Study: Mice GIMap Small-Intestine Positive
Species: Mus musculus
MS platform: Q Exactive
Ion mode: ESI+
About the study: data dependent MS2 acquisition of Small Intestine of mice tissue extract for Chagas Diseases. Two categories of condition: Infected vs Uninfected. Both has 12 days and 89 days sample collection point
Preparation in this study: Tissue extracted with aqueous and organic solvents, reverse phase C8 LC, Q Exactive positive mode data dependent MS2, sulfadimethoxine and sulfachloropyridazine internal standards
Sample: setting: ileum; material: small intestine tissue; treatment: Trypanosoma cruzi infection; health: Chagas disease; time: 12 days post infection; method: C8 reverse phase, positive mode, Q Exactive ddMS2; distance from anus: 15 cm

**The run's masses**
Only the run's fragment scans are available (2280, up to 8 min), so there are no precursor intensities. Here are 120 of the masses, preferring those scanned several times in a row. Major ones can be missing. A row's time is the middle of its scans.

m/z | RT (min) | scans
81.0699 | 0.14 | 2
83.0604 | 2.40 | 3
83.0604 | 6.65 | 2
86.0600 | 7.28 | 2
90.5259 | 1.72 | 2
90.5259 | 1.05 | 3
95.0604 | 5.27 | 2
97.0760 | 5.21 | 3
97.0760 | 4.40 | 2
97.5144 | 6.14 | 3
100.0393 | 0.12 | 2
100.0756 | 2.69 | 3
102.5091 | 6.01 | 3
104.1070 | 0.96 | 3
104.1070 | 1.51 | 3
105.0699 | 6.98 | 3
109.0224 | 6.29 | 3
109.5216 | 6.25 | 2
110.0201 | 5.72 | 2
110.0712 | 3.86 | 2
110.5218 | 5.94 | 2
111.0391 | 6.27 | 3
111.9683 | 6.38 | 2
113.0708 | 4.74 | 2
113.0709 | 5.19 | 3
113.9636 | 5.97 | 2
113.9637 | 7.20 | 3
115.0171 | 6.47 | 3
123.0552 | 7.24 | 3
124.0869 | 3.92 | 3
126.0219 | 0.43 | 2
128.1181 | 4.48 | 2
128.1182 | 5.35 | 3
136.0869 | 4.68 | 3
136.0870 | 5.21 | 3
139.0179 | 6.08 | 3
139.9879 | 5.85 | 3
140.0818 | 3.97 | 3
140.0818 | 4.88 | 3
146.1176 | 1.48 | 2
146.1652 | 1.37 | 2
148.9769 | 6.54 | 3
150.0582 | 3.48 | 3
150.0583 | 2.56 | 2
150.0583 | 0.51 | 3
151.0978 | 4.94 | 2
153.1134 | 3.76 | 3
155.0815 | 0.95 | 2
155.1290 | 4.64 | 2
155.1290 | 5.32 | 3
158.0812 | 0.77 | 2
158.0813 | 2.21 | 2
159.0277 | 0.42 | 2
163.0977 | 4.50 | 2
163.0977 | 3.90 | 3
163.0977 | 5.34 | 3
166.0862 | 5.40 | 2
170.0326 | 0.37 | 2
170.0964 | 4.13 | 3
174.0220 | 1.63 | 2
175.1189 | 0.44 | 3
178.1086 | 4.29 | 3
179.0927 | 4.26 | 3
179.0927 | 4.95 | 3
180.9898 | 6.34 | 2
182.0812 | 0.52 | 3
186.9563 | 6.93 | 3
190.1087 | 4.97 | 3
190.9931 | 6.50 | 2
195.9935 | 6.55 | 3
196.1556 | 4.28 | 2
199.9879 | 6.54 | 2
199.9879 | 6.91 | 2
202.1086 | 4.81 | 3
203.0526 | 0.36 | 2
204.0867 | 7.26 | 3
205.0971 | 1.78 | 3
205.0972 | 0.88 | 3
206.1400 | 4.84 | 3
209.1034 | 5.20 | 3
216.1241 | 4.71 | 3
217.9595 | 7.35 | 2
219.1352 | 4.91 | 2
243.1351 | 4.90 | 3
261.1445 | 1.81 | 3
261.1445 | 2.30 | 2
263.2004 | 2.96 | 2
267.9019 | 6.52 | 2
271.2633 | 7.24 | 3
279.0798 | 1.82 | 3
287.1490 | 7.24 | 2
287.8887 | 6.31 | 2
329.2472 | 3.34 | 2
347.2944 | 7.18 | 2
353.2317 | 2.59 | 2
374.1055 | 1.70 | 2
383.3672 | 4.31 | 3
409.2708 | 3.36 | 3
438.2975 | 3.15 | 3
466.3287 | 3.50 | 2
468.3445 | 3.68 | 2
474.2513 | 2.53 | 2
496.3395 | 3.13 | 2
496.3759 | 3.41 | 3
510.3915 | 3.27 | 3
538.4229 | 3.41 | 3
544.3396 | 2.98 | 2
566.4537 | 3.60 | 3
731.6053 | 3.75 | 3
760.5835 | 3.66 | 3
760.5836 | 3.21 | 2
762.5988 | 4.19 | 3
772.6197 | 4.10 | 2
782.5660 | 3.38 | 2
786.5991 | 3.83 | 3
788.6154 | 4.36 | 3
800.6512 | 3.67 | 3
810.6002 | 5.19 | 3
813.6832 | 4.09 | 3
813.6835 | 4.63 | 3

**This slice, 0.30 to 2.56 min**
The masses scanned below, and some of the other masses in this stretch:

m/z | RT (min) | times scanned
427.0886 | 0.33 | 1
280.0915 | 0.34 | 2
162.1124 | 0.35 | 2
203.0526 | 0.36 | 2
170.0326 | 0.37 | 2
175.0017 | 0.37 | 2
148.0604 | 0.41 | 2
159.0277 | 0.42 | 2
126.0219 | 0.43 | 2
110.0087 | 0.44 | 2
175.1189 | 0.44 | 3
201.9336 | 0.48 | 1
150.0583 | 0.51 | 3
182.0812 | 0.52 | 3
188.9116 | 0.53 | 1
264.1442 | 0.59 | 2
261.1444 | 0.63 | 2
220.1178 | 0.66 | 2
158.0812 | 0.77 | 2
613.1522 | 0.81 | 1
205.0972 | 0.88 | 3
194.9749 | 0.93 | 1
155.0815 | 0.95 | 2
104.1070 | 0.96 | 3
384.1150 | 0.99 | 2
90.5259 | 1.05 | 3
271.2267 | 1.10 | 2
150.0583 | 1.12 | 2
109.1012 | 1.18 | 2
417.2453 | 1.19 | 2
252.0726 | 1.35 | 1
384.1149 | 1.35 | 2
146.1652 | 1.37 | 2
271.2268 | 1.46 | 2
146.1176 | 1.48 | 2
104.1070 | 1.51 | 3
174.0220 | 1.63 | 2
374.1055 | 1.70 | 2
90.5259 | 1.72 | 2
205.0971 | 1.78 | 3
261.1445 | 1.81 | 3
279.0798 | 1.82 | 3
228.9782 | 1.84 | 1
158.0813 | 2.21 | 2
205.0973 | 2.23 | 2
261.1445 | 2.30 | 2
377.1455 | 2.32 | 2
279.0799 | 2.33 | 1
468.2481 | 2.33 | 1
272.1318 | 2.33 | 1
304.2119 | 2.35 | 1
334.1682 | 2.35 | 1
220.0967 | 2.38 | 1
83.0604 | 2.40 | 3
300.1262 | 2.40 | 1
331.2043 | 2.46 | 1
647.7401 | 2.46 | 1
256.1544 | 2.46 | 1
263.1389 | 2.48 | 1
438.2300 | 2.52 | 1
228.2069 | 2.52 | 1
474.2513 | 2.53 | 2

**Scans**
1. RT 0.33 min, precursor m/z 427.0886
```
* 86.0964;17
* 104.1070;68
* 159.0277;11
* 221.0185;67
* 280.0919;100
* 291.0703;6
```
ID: By mass alone: 104.1070 C5H14NO+, 86.0964 C5H12N+.

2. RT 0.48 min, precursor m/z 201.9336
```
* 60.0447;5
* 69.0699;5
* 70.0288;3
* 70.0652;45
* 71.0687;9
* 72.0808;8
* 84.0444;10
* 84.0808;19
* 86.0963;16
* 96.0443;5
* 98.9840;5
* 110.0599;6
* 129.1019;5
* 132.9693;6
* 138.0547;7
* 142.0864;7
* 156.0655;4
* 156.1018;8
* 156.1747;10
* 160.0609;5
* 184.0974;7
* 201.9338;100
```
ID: Not annotated.

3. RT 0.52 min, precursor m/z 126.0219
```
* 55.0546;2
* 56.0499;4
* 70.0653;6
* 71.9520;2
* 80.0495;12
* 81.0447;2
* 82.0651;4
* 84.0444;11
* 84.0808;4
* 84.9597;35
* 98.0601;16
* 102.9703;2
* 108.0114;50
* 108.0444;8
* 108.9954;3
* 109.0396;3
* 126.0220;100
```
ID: Taurine, NCCS(=O)(=O)O; C2H7NO3S, [M+H]+. No standard was run.

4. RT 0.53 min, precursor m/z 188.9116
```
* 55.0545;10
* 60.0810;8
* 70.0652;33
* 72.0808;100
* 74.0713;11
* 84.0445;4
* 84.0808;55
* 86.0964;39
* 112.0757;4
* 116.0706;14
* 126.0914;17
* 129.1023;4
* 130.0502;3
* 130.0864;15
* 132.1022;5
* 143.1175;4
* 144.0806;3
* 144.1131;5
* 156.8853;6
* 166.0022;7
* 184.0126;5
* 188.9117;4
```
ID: Not annotated.

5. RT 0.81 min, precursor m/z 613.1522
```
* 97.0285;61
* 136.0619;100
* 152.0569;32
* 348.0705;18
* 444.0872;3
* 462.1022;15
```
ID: Likely formula C20H25N10O11P ([M+H]+, ion C20H26N10O11P+).
Chance of each structure for C20H25N10O11P [M+H]+:
Nc1nc2c(ncn2C2OC(CO)C(OP(=O)(O)OCC3OC(n4cnc5c(N)ncnc54)C(O)C3O)C2O)c(=O)[nH]1, p=0.14
Nc1nc2c(ncn2C2OC(CO)C(O)C2OP(=O)(O)OCC2OC(n3cnc4c(N)ncnc43)C(O)C2O)c(=O)[nH]1, p=0.10
Nc1nc2c(ncn2C2OC(COP(=O)(O)OC3C(CO)OC(n4cnc5c(N)ncnc54)C3O)C(O)C2O)c(=O)[nH]1, p=0.08
none of these, p=0.68
Peaks:
m/z 97.0285 C5H5O2+
m/z 136.0619 C5H6N5+
m/z 152.0569 C5H6N5O+

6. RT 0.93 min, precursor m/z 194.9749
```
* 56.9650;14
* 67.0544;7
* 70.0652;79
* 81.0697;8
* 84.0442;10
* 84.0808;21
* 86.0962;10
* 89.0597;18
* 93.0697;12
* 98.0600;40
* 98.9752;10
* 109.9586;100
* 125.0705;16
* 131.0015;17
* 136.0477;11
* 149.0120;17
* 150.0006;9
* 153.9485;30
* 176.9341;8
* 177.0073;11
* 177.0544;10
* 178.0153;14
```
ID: Unassigned.

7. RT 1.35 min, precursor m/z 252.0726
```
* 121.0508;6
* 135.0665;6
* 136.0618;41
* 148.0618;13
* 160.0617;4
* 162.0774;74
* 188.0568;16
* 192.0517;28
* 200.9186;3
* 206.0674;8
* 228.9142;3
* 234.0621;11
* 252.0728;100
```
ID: [M+H]+ of C9H9N5O4, probably 2-(9H-purin-6-ylamino)butanedioic acid, O=C(O)CC(Nc1ncnc2[nH]cnc12)C(=O)O. Class: Carboxylic acids and derivatives.
Chance of each structure for C9H9N5O4 [M+H]+:
2-(9H-purin-6-ylamino)butanedioic acid, O=C(O)CC(Nc1ncnc2[nH]cnc12)C(=O)O, p=0.71
none of these, p=0.29
Peaks:
m/z 121.0508 C5H5N4+ (loss of C4H5NO4)
m/z 135.0665 C6H7N4+ (loss of C3H3NO4)
m/z 136.0618 C5H6N5+ protonated adenine
m/z 148.0618 C6H6N5+ (loss of C3H4O4)
m/z 160.0617 C7H6N5+ (loss of C2H4O4)
m/z 162.0774 C7H8N5+ (loss of C2H2O4)
m/z 188.0568 C8H6N5O+ (loss of CH2O2 + H2O)
m/z 192.0517 C7H6N5O2+ (loss of C2H4O2)
m/z 206.0674 C8H8N5O2+ (loss of CH2O2)
m/z 234.0621 C9H8N5O3+ (loss of H2O)
m/z 252.0728 C9H10N5O4+ (precursor)

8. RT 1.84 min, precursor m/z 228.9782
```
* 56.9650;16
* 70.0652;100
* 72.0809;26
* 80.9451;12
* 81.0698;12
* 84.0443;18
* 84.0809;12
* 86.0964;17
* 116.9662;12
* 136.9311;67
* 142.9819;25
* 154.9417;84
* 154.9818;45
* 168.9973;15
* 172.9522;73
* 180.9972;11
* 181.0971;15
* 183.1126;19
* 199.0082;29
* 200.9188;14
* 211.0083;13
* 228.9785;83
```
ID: No confident match or formula.

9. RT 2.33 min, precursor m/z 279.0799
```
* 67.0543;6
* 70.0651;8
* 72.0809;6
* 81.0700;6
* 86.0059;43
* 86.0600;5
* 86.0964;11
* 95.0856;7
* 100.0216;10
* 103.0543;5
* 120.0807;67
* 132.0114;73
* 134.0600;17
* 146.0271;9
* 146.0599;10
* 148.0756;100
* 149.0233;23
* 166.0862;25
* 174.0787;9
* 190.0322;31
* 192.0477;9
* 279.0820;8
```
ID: [M+H]+ of C13H14N2O3S, probably O=C(O)C1CSC(Cc2c[nH]c3ccc(O)cc23)N1. Class: Carboxylic acids and derivatives.
Chance of each structure for C13H14N2O3S [M+H]+:
O=C(O)C1CSC(Cc2c[nH]c3ccc(O)cc23)N1, p=0.70
none of these, p=0.30
Peaks:
m/z 67.0543 C5H7+
m/z 70.0651 C4H8N+
m/z 72.0809 C4H10N+
m/z 81.0700 C6H9+ (loss of C7H6N2O3S)
m/z 86.0059 C3H4NS+ (loss of C10H11NO3)
m/z 86.0600 C4H8NO+ (loss of C9H7NO2S)
m/z 95.0856 C7H11+ (loss of C6H4N2O3S)
m/z 100.0216 C4H6NS+ (loss of C9H9NO3)
m/z 103.0543 C8H7+ (loss of C5H8N2O3S)
m/z 120.0807 C8H10N+ (loss of C5H5NO3S)
m/z 132.0114 C4H6NO2S+ (loss of C9H9NO)
m/z 134.0600 C8H8NO+ (loss of C5H7NO2S)
m/z 146.0271 C5H8NO2S+ (loss of C8H7NO)
m/z 146.0599 C9H8NO+ (loss of C4H7NO2S)
m/z 148.0756 C9H10NO+ (loss of C4H5NO2S)
m/z 149.0233 C8H5O3+ (loss of C5H10N2S)
m/z 166.0862 C9H12NO2+ (loss of C4H3NOS)
m/z 190.0322 C10H8NOS+ (loss of C3H7NO2)
m/z 192.0477 C10H10NOS+ (loss of C3H5NO2)
m/z 279.0820 C13H15N2O3S+ (precursor)

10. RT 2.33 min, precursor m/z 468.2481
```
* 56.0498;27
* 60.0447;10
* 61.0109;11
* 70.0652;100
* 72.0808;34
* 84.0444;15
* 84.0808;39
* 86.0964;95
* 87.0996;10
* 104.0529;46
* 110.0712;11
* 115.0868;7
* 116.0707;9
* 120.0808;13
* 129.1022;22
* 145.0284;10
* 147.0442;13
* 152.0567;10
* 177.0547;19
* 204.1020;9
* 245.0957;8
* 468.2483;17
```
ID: Tentatively COc1cc(C=CC(=O)N(CCCCN)CCCNC(=O)C=Cc2ccc(O)cc2)ccc1O or a related isomer (C26H33N3O5, [M+H]+). This scan alone may not settle the call.
Chance of each structure for C26H33N3O5 [M+H]+:
COc1cc(C=CC(=O)N(CCCCN)CCCNC(=O)C=Cc2ccc(O)cc2)ccc1O, p=0.07
COc1cc(C=CC(=O)NCCCCNCCCNC(=O)C=Cc2ccc(O)cc2)ccc1O, p=0.06
COc1cc(C=CC(=O)NCCCN(CCCCN)C(=O)C=Cc2ccc(O)cc2)ccc1O, p=0.05
COc1cc(C=CC(=O)NCCCNCCCCNC(=O)C=Cc2ccc(O)cc2)ccc1O, p=0.05
none of these, p=0.77
Peaks:
m/z 56.0498 C3H6N+
m/z 60.0447 C2H6NO+
m/z 70.0652 C4H8N+
m/z 72.0808 C4H10N+
m/z 84.0444 C4H6NO+
m/z 84.0808 C5H10N+
m/z 86.0964 C5H12N+
m/z 110.0712 C5H8N3+
m/z 115.0868 C5H11N2O+
m/z 116.0707 C5H10NO2+
m/z 120.0808 C8H10N+
m/z 129.1022 C6H13N2O+
m/z 145.0284 C9H5O2+
m/z 147.0442 C9H7O2+
m/z 177.0547 C10H9O3+
m/z 204.1020 C12H14NO2+
m/z 245.0957 C18H13O+
m/z 468.2483 C26H34N3O5+ (precursor)

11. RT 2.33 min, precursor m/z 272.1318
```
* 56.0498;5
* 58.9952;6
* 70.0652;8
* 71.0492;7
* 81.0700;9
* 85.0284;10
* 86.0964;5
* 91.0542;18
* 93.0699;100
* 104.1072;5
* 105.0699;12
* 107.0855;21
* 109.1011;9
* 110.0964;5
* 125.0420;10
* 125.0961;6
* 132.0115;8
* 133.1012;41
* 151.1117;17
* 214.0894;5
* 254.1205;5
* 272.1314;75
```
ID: Level 4: C13H21NO3S | [M+H]+.
Peaks:
m/z 56.0498 C3H6N+
m/z 58.9952 C2H3S+
m/z 70.0652 C4H8N+
m/z 71.0492 C4H7O+
m/z 81.0700 C6H9+ (loss of C7H13NO3S)
m/z 85.0284 C4H5O2+ (loss of C9H17NOS)
m/z 86.0964 C5H12N+ (loss of C8H10O3S)
m/z 91.0542 C7H7+ (loss of C6H15NO3S)
m/z 93.0699 C7H9+ (loss of C6H13NO3S)
m/z 104.1072 C5H14NO+ (loss of C8H8O2S)
m/z 105.0699 C8H9+ (loss of C5H13NO3S)
m/z 107.0855 C8H11+ (loss of C5H11NO3S)
m/z 109.1011 C8H13+ (loss of C5H9NO3S)
m/z 110.0964 C7H12N+ (loss of C6H10O3S)
m/z 125.0420 C7H9S+ (loss of C6H13NO3)
m/z 125.0961 C8H13O+ (loss of C5H9NO2S)
m/z 132.0115 C4H6NO2S+ (loss of C9H16O)
m/z 133.1012 C10H13+ (loss of C3H9NO3S)
m/z 151.1117 C10H15O+ (loss of C3H7NO2S)
m/z 214.0894 C10H16NO2S+ (loss of C3H6O)
m/z 254.1205 C13H20NO2S+ (loss of H2O)
m/z 272.1314 C13H22NO3S+ (precursor)

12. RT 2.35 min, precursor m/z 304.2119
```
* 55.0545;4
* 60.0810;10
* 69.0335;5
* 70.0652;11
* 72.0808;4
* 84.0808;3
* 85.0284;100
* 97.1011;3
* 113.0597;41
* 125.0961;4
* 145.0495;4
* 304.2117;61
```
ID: CAR 8:0;O, C15H29NO5, [M+H]+; acylcarnitine by its class-specific fragments.
Peaks:
m/z 55.0545 C4H7+
m/z 60.0810 C3H10N+
m/z 69.0335 C4H5O+
m/z 70.0652 C4H8N+
m/z 72.0808 C4H10N+
m/z 85.0284 C4H5O2+
m/z 113.0597 C6H9O2+ (loss of C9H21NO3)
m/z 145.0495 C6H9O4+ (loss of C9H21NO)
m/z 304.2117 C15H30NO5+ (precursor)

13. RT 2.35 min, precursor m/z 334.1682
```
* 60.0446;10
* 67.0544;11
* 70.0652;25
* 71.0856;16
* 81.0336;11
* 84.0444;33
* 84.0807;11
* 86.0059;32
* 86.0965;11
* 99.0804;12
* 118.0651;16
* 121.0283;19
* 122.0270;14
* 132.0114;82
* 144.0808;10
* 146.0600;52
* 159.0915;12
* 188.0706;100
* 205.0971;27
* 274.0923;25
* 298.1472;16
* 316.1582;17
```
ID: Likely formula C15H27NO5S ([M+H]+, ion C15H28NO5S+). Class: Carboxylic acids and derivatives. This scan alone may not settle the call.
Chance of each structure for C15H27NO5S [M+H]+:
COC(=O)CCCCCCCC(CC=O)SCC(N)C(=O)O (in silico), p=0.10
none of these, p=0.90
Peaks:
m/z 60.0446 C2H6NO+
m/z 67.0544 C5H7+
m/z 70.0652 C4H8N+
m/z 71.0856 C5H11+
m/z 81.0336 C5H5O+
m/z 84.0444 C4H6NO+
m/z 84.0807 C5H10N+
m/z 86.0059 C3H4NS+
m/z 86.0965 C5H12N+
m/z 99.0804 C6H11O+
m/z 118.0651 C8H8N+
m/z 121.0283 C7H5O2+
m/z 122.0270 C3H8NO2S+
m/z 132.0114 C4H6NO2S+
m/z 144.0808 C10H10N+
m/z 146.0600 C9H8NO+
m/z 298.1472 C15H24NO3S+ (loss of 2 H2O)
m/z 316.1582 C15H26NO4S+ (loss of H2O)

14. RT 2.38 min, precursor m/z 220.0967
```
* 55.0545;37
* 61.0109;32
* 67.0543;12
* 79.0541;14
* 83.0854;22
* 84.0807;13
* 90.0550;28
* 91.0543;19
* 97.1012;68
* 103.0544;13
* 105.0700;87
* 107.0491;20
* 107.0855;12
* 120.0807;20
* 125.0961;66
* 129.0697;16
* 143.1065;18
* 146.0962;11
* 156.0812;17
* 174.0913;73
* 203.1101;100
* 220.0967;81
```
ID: Composition C12H14NO3+; not identified further.
Peaks:
m/z 55.0545 C4H7+ (loss of C8H7NO3)
m/z 67.0543 C5H7+ (loss of C7H7NO3)
m/z 79.0541 C6H7+ (loss of C6H7NO3)
m/z 83.0854 C6H11+ (loss of C6H3NO3)
m/z 84.0807 C5H10N+ (loss of C7H4O3)
m/z 90.0550 C3H8NO2+ (loss of C9H6O)
m/z 91.0543 C7H7+ (loss of C5H7NO3)
m/z 103.0544 C8H7+ (loss of C4H7NO3)
m/z 105.0700 C8H9+ (loss of C4H5NO3)
m/z 107.0491 C7H7O+ (loss of C5H7NO2)
m/z 107.0855 C8H11+ (loss of C4H3NO3)
m/z 120.0807 C8H10N+ (loss of C4H4O3)
m/z 129.0697 C10H9+ (loss of C2H5NO3)
m/z 146.0962 C10H12N+ (loss of C2H2O3)
m/z 156.0812 C11H10N+ (loss of CH2O2 + H2O)
m/z 174.0913 C11H12NO+ (loss of CH2O2)
m/z 220.0967 C12H14NO3+ (precursor)

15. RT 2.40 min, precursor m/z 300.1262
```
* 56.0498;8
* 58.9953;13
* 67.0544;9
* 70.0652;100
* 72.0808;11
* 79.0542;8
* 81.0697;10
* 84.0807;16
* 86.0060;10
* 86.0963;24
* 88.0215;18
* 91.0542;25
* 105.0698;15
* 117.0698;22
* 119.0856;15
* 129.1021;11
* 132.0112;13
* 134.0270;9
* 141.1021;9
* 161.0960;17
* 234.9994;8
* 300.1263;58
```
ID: Tentative composition C14H22NO4S+. Another ion of the same compound would help confirm this.
Peaks:
m/z 56.0498 C3H6N+
m/z 58.9953 C2H3S+
m/z 67.0544 C5H7+
m/z 70.0652 C4H8N+
m/z 72.0808 C4H10N+
m/z 79.0542 C6H7+
m/z 81.0697 C6H9+
m/z 84.0807 C5H10N+
m/z 86.0060 C3H4NS+
m/z 86.0963 C5H12N+
m/z 88.0215 C3H6NS+
m/z 91.0542 C7H7+
m/z 105.0698 C8H9+ (loss of C6H13NO4S)
m/z 117.0698 C9H9+ (loss of C5H13NO4S)
m/z 119.0856 C9H11+ (loss of C5H11NO4S)
m/z 132.0112 C4H6NO2S+ (loss of C10H16O2)
m/z 134.0270 C4H8NO2S+ (loss of C10H14O2)
m/z 161.0960 C11H13O+ (loss of C3H9NO3S)
m/z 300.1263 C14H22NO4S+ (precursor)

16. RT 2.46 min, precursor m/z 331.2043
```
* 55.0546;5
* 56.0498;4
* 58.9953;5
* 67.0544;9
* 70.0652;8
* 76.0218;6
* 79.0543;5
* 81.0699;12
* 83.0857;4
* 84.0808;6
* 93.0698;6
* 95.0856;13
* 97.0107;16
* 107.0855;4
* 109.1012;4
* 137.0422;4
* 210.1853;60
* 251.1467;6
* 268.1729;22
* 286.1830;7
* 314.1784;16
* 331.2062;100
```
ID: Likely formula C16H30N2O3S ([M+H]+, ion C16H31N2O3S+).
Peaks:
m/z 55.0546 C4H7+
m/z 56.0498 C3H6N+
m/z 58.9953 C2H3S+
m/z 67.0544 C5H7+
m/z 70.0652 C4H8N+
m/z 76.0218 C2H6NS+
m/z 79.0543 C6H7+
m/z 81.0699 C6H9+
m/z 83.0857 C6H11+
m/z 84.0808 C5H10N+
m/z 93.0698 C7H9+
m/z 95.0856 C7H11+
m/z 97.0107 C5H5S+
m/z 107.0855 C8H11+
m/z 109.1012 C8H13+
m/z 137.0422 C8H9S+
m/z 210.1853 C13H24NO+ (loss of C3H7NO2S)
m/z 251.1467 C15H23OS+
m/z 268.1729 C15H26NOS+ (loss of CH5NO2)
m/z 286.1830 C15H28NO2S+ (loss of CH3NO)
m/z 314.1784 C16H28NO3S+ (loss of NH3)
m/z 331.2062 C16H31N2O3S+ (precursor)

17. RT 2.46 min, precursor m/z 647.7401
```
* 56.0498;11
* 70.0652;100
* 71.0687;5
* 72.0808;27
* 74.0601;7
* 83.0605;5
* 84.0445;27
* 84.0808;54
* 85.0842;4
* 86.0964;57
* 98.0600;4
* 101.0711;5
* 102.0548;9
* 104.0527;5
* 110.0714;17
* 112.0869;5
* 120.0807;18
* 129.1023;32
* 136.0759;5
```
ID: By mass alone: 136.0759 C8H10NO+, 129.1023 C6H13N2O+, 120.0807 C8H10N+, 110.0714 C5H8N3+, 102.0548 C4H8NO2+, 86.0964 C5H12N+, 84.0808 C5H10N+, 84.0445 C4H6NO+, 83.0605 C4H7N2+, 74.0601 C3H8NO+, 72.0808 C4H10N+, 70.0652 C4H8N+, 56.0498 C3H6N+.

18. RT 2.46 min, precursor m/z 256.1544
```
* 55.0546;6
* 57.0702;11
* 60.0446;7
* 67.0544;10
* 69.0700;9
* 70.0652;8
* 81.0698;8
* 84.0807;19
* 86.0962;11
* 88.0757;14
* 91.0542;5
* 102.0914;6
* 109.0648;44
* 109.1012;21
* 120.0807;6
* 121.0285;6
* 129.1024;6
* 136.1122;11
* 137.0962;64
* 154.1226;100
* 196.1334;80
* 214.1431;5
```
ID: Composition C13H22NO4+; not identified further.
Peaks:
m/z 55.0546 C4H7+
m/z 57.0702 C4H9+ (loss of C9H13NO4)
m/z 60.0446 C2H6NO+ (loss of C11H16O3)
m/z 67.0544 C5H7+ (loss of C8H15NO4)
m/z 69.0700 C5H9+ (loss of C8H13NO4)
m/z 70.0652 C4H8N+ (loss of C9H14O4)
m/z 81.0698 C6H9+ (loss of C7H13NO4)
m/z 84.0807 C5H10N+ (loss of C8H12O4)
m/z 86.0962 C5H12N+ (loss of C8H10O4)
m/z 88.0757 C4H10NO+ (loss of C9H12O3)
m/z 91.0542 C7H7+ (loss of C6H15NO4)
m/z 102.0914 C5H12NO+ (loss of C8H10O3)
m/z 109.0648 C7H9O+ (loss of C6H13NO3)
m/z 109.1012 C8H13+ (loss of C5H9NO4)
m/z 120.0807 C8H10N+ (loss of C5H12O4)
m/z 121.0285 C7H5O2+
m/z 136.1122 C9H14N+ (loss of C4H8O4)
m/z 137.0962 C9H13O+ (loss of C4H9NO3)
m/z 154.1226 C9H16NO+ (loss of C4H6O3)
m/z 196.1334 C11H18NO2+ (loss of C2H4O2)
m/z 214.1431 C11H20NO3+ (loss of C2H2O)

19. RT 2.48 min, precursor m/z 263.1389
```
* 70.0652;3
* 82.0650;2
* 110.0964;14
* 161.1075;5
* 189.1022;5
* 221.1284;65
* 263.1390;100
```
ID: Composition C14H19N2O3+; not identified further.
Peaks:
m/z 70.0652 C4H8N+ (loss of C10H11NO3)
m/z 110.0964 C7H12N+ (loss of C7H7NO3)
m/z 161.1075 C10H13N2+ (loss of C4H6O3)
m/z 189.1022 C11H13N2O+ (loss of C3H6O2)
m/z 221.1284 C12H17N2O2+ (loss of C2H2O)
m/z 263.1390 C14H19N2O3+ (precursor)

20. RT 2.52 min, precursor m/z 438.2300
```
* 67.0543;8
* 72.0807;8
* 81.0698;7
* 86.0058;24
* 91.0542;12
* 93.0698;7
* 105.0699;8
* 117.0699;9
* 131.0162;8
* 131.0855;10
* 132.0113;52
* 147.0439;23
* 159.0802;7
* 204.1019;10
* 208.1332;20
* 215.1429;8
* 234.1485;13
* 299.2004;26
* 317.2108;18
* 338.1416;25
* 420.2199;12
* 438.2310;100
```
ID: Composition C23H36NO5S+; not identified further.
Chance of each structure for C23H37NO6S [M+H-H2O]+:
Lipoxin E4, CCCCCC(O)C=CC=CC=CC=CC(SCC(N)C(=O)O)C(O)CCCC(=O)O, p=0.05
CCCCCC(O)C=CC1C(SCC(N)C(=O)O)CC(=O)C1CC=CCCCC(=O)O (in silico), p=0.05
none of these, p=0.90
Peaks:
m/z 67.0543 C5H7+
m/z 72.0807 C4H10N+
m/z 81.0698 C6H9+
m/z 86.0058 C3H4NS+
m/z 91.0542 C7H7+
m/z 93.0698 C7H9+
m/z 105.0699 C8H9+
m/z 117.0699 C9H9+
m/z 131.0162 C5H7O2S+
m/z 131.0855 C10H11+
m/z 132.0113 C4H6NO2S+
m/z 147.0439 C9H7O2+
m/z 159.0802 C11H11O+
m/z 204.1019 C12H14NO2+
m/z 208.1332 C12H18NO2+
m/z 215.1429 C15H19O+
m/z 234.1485 C14H20NO2+
m/z 299.2004 C20H27O2+ (loss of C3H9NO3S)
m/z 317.2108 C20H29O3+ (loss of C3H7NO2S)
m/z 338.1416 C17H24NO4S+ (loss of C6H12O)
m/z 420.2199 C23H34NO4S+ (loss of H2O)
m/z 438.2310 C23H36NO5S+ (precursor)

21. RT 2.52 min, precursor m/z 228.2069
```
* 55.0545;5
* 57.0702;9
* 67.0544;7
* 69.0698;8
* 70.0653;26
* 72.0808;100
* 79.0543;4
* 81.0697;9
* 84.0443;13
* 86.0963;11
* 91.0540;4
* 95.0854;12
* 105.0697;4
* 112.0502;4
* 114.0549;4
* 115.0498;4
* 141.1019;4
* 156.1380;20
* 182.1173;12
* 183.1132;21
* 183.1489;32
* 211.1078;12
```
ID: Composition C12H26N3O+; not identified further.
Peaks:
m/z 55.0545 C4H7+ (loss of C8H19N3O)
m/z 57.0702 C4H9+ (loss of C8H17N3O)
m/z 67.0544 C5H7+ (loss of C7H19N3O)
m/z 69.0698 C5H9+ (loss of C7H17N3O)
m/z 70.0653 C4H8N+ (loss of C8H18N2O)
m/z 72.0808 C4H10N+ (loss of C8H16N2O)
m/z 79.0543 C6H7+
m/z 81.0697 C6H9+ (loss of C6H17N3O)
m/z 84.0443 C4H6NO+ (loss of C8H20N2)
m/z 86.0963 C5H12N+ (loss of C7H14N2O)
m/z 95.0854 C7H11+ (loss of C5H15N3O)
m/z 105.0697 C8H9+
m/z 156.1380 C9H18NO+ (loss of C3H8N2)
m/z 183.1489 C10H19N2O+ (loss of C2H7N)

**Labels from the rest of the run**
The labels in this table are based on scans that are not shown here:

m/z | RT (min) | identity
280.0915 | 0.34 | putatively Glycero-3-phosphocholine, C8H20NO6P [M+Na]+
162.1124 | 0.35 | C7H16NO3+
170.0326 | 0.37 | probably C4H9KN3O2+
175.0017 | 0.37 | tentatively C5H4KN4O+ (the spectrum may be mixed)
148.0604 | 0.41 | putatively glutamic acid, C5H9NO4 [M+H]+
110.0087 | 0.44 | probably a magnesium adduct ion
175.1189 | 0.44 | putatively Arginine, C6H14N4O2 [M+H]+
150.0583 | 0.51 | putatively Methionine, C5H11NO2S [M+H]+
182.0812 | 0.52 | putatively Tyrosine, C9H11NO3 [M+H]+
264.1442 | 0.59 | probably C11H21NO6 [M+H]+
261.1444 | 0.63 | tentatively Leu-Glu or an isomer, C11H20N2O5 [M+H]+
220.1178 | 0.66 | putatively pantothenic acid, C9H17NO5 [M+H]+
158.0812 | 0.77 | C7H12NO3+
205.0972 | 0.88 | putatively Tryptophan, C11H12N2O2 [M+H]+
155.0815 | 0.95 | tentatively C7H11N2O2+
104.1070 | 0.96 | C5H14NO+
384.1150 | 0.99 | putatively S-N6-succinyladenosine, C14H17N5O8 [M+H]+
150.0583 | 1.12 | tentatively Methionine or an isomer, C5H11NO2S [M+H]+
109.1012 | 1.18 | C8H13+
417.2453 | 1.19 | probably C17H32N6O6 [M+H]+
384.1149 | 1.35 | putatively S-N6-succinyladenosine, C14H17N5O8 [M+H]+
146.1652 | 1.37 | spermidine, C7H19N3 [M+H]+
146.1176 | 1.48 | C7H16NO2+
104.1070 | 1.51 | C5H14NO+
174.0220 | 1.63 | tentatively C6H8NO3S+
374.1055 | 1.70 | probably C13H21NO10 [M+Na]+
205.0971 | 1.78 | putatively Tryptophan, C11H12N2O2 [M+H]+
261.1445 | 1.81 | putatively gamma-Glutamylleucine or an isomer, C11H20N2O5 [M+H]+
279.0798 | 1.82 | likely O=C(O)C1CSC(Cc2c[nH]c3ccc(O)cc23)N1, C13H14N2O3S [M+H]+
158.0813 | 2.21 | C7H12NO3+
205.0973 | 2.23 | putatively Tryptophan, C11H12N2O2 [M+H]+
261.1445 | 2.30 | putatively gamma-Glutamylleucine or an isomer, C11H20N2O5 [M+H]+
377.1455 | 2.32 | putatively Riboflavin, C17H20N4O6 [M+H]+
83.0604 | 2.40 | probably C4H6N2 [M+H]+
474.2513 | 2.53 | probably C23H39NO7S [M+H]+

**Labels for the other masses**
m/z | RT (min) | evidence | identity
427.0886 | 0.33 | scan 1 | unknown
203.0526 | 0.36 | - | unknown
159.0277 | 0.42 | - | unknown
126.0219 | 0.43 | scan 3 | likely Taurine, C2H7NO3S [M+H]+
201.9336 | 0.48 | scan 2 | unknown
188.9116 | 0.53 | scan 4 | unknown
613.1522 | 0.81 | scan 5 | probably C20H25N10O11P [M+H]+
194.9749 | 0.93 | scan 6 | unknown
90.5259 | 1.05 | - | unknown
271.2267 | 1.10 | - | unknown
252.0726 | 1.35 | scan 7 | likely 2-(9H-purin-6-ylamino)butanedioic acid, C9H9N5O4 [M+H]+
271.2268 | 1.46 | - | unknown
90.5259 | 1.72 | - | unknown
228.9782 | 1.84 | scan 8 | unknown
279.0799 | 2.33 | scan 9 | likely O=C(O)C1CSC(Cc2c[nH]c3ccc(O)cc23)N1, C13H14N2O3S [M+H]+
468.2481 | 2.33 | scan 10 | tentatively COc1cc(C=CC(=O)N(CCCCN)CCCNC(=O)C=Cc2ccc(O)cc2)ccc1O or an isomer, C26H33N3O5 [M+H]+
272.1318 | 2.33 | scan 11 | probably C13H21NO3S [M+H]+
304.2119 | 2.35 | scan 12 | CAR 8:0;O, C15H29NO5 [M+H]+
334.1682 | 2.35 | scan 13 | probably C15H27NO5S [M+H]+
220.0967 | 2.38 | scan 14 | C12H14NO3+
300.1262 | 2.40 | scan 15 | tentatively C14H22NO4S+
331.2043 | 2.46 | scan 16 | probably C16H30N2O3S [M+H]+
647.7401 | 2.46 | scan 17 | unknown
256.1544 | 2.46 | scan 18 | C13H22NO4+
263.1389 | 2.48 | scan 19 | C14H19N2O3+
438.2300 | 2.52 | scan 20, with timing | probably [M+H-2H2O]+ of the molecule that gives 474.2513 (C23H39NO7S)
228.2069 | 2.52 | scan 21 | C12H26N3O+

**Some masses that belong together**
- At 2.53 min, 2 masses probably come from one molecule, C23H39NO7S: 474.2513 [M+H]+ and 438.2300 [M+H-2H2O]+.